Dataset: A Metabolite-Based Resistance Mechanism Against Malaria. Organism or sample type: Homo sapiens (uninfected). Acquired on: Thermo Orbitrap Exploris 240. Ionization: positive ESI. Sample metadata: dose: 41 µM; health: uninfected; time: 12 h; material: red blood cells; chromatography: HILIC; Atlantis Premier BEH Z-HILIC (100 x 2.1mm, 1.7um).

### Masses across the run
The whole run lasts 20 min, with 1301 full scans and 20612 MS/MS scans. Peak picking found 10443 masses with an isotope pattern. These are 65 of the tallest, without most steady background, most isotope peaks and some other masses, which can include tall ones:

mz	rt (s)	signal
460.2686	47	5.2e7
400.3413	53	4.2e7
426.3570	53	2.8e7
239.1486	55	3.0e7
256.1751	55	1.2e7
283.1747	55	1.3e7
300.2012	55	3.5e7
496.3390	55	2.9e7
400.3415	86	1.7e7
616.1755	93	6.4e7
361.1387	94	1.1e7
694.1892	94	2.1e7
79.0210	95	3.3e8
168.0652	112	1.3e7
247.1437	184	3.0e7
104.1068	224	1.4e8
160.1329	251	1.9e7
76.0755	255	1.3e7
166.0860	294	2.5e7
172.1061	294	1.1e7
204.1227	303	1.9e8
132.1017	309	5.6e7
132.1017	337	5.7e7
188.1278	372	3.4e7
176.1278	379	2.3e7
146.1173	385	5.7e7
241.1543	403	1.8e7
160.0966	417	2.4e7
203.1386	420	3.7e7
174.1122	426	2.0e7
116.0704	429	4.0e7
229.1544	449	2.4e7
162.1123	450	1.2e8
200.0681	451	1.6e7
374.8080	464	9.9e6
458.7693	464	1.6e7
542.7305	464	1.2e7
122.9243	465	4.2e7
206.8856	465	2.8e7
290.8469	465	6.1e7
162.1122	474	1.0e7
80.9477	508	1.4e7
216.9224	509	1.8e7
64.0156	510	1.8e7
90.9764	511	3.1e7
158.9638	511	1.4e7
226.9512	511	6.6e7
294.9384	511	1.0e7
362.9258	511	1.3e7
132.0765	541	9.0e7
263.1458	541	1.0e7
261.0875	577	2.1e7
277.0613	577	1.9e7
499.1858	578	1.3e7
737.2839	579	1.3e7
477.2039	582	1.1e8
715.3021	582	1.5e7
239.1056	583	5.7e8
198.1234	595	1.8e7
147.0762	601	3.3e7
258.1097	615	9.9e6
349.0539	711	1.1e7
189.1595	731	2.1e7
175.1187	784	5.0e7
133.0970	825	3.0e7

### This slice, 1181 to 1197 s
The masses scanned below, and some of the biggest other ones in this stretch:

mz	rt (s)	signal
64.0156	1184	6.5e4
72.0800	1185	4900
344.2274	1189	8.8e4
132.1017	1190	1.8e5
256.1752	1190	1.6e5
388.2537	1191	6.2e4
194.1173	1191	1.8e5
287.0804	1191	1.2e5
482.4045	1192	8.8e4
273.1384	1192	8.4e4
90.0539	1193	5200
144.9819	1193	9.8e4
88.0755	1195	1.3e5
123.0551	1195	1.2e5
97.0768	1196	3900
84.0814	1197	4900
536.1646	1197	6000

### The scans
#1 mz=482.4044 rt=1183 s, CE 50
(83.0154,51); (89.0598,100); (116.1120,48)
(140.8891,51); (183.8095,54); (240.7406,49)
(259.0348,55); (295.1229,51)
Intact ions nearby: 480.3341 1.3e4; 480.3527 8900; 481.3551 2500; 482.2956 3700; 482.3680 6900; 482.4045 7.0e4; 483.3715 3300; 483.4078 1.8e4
The ion is C25H56NO7+. This scan alone may not settle the call. Much of the strong signal is not assigned to this ion.

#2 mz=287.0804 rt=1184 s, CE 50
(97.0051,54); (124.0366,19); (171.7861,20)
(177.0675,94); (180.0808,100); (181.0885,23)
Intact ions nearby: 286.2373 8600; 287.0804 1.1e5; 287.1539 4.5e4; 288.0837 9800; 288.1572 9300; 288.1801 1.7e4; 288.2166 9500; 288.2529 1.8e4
Best ion formula, uncertain: C9H21O6P2+. This scan alone may not settle the call.

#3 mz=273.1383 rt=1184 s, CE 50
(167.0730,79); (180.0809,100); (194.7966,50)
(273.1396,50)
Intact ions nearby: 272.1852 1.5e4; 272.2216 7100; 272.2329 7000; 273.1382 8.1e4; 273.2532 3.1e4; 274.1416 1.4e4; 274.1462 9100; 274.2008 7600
Best ion formula, uncertain: C19H17N2+.
Possible structures for C19H16N2 [M+H]+ (probability): 0.28 N,N'-diphenylbenzenecarboximidamide, c1ccc(N=C(Nc2ccccc2)c2ccccc2)cc1; 0.04 N-(benzhydrylideneamino)aniline, c1ccc(NN=C(c2ccccc2)c2ccccc2)cc1; 0.68 other
Peaks: m/z 167.0730 C12H9N+•; m/z 180.0809 C13H10N+ (loss of C6H7N); m/z 273.1396 C19H17N2+ (precursor)

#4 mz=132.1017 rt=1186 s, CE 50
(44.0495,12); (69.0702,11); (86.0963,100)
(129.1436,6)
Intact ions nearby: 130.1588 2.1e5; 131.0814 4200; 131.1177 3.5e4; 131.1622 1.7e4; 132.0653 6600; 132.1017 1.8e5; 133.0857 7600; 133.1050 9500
[M+H]+ of C6H13NO2; probably Leucine, CC(C)CC(N)C(=O)O or a near isomer. Class: Carboxylic acids and derivatives.
Peaks: m/z 44.0495 C2H6N+ (loss of C4H8O2); m/z 69.0702 C5H9+ (loss of CH5NO2); m/z 86.0963 C5H12N+ (loss of CH2O2)

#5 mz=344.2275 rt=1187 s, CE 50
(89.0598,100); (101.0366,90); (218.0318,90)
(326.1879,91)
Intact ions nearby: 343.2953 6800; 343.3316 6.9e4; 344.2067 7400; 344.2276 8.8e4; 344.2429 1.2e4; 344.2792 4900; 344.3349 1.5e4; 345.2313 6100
Likely heptaethylene glycol, OCCOCCOCCOCCOCCOCCOCCO (C14H30O8, [M+NH4]+). Much of the strong signal is not assigned to this ion.

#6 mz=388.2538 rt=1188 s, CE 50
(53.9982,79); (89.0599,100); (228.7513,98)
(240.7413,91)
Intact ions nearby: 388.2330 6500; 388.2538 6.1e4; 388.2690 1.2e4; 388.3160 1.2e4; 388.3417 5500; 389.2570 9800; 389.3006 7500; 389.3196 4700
Best ion formula, uncertain: C16H38NO9+. Much of the strong signal is not assigned to this ion.

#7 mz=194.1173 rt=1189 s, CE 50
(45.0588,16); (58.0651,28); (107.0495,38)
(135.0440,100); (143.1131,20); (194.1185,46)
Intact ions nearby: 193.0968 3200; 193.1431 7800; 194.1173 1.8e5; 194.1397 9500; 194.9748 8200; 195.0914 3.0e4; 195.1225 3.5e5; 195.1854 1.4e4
Precursor loses C3H9N to 135.0440. Small ions: 107.0495 C7H7O+, 58.0651 C3H8N+.

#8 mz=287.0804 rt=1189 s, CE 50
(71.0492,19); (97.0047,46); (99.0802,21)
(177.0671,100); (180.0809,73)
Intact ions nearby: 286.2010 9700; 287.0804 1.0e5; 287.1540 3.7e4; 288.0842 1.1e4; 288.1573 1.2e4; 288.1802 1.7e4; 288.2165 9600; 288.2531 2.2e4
Likely CCC1(COP(C)(=O)OC)COP(C)(=O)OC1 (C9H20O6P2, [M+H]+).
Possible structures for C9H20O6P2 [M+H]+ (probability): 0.71 CCC1(COP(C)(=O)OC)COP(C)(=O)OC1; 0.29 other
Peaks: m/z 71.0492 C4H7O+; m/z 97.0047 CH6O3P+; m/z 99.0802 C6H11O+; m/z 177.0671 C7H14O3P+ (*CC1(CC)COP(C)(=O)OC1)

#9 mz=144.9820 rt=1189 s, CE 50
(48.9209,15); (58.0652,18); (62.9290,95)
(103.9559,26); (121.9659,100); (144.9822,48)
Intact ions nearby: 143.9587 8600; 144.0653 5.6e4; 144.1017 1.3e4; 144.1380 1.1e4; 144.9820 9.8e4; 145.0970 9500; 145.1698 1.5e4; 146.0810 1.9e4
Reads as inorganic or metal-containing ion.

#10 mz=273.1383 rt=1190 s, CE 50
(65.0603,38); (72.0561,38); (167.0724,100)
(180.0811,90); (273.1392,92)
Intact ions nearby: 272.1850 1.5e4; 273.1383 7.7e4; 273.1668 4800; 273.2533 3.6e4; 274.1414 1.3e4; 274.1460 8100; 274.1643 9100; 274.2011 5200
The ion is C19H17N2+. This scan alone may not settle the call.
Possible structures for C19H16N2 [M+H]+ (probability): 0.15 N,N'-diphenylbenzenecarboximidamide, c1ccc(N=C(Nc2ccccc2)c2ccccc2)cc1; 0.07 N-(benzhydrylideneamino)aniline, c1ccc(NN=C(c2ccccc2)c2ccccc2)cc1; 0.78 other
Peaks: m/z 167.0724 C12H9N+•; m/z 180.0811 C13H10N+ (loss of C6H7N); m/z 273.1392 C19H17N2+ (precursor)

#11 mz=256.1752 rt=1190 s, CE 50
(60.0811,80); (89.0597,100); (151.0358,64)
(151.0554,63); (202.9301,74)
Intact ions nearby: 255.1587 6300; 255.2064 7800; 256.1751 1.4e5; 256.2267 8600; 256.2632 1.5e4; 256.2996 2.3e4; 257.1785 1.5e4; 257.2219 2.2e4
The ion is C10H26NO6+. This ion alone may not settle the call. Much of the strong signal is not assigned to this ion.

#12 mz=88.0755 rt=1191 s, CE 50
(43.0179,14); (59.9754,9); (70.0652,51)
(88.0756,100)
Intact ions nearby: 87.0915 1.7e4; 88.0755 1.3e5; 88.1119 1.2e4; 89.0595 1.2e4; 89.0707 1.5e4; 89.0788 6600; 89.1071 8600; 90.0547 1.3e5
C4H10NO+; most likely C4H9NO as [M+H]+. No structure assigned.
Possible structures for C4H9NO [M+H]+ (probability): 0.32 2-(1-Aziridinyl)ethanol, OCCN1CC1; 0.68 other
Peaks: m/z 43.0179 C2H3O+ (loss of C2H7N); m/z 70.0652 C4H8N+ (loss of H2O); m/z 88.0756 C4H10NO+ (precursor)

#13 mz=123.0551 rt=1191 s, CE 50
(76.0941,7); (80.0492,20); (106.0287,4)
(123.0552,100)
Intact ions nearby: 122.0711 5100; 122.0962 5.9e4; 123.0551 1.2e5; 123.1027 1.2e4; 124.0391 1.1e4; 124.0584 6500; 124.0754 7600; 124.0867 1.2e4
[M+H]+ of C6H6N2O; best candidate, uncertain: Nicotinamide, NC(=O)c1cccnc1.
Possible structures for C6H6N2O [M+H]+ (probability): 0.51 Nicotinamide, NC(=O)c1cccnc1; 0.05 Isonicotinamide, NC(=O)c1ccncc1; 0.44 other
Peaks: m/z 80.0492 C5H6N+ (loss of HNCO); m/z 106.0287 C6H4NO+ (loss of NH3); m/z 123.0552 C6H7N2O+ (precursor)

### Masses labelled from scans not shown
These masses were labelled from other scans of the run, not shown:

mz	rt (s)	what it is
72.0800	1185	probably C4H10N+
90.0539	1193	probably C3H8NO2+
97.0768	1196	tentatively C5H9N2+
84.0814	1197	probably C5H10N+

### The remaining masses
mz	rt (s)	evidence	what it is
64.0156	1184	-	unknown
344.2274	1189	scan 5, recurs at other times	likely heptaethylene glycol, C14H30O8 [M+NH4]+ (the spectrum may be mixed), usually a lab contaminant (perhaps background, or a peak's tail)
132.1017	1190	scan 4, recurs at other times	likely Leucine or an isomer, C6H13NO2 [M+H]+ (perhaps background, or a peak's tail)
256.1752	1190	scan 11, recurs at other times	probably C10H26NO6+ (the spectrum may be mixed) (perhaps background, or a peak's tail)
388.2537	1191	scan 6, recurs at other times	tentatively C16H38NO9+ (the spectrum may be mixed) (perhaps background, or a peak's tail)
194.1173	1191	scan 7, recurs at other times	unknown (perhaps background, or a peak's tail)
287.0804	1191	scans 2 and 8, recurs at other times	likely CCC1(COP(C)(=O)OC)COP(C)(=O)OC1, C9H20O6P2 [M+H]+, usually a lab contaminant (perhaps background, or a peak's tail)
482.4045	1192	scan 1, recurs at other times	probably C25H56NO7+ (the spectrum may be mixed) (perhaps background, or a peak's tail)
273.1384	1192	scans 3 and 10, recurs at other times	tentatively C19H17N2+ (perhaps background, or a peak's tail)
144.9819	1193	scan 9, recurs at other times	probably an inorganic or metal-containing ion (perhaps background, or a peak's tail)
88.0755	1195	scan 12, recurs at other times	probably C4H9NO [M+H]+ (perhaps background, or a peak's tail)
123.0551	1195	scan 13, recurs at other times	tentatively Nicotinamide, C6H6N2O [M+H]+ (perhaps background, or a peak's tail)
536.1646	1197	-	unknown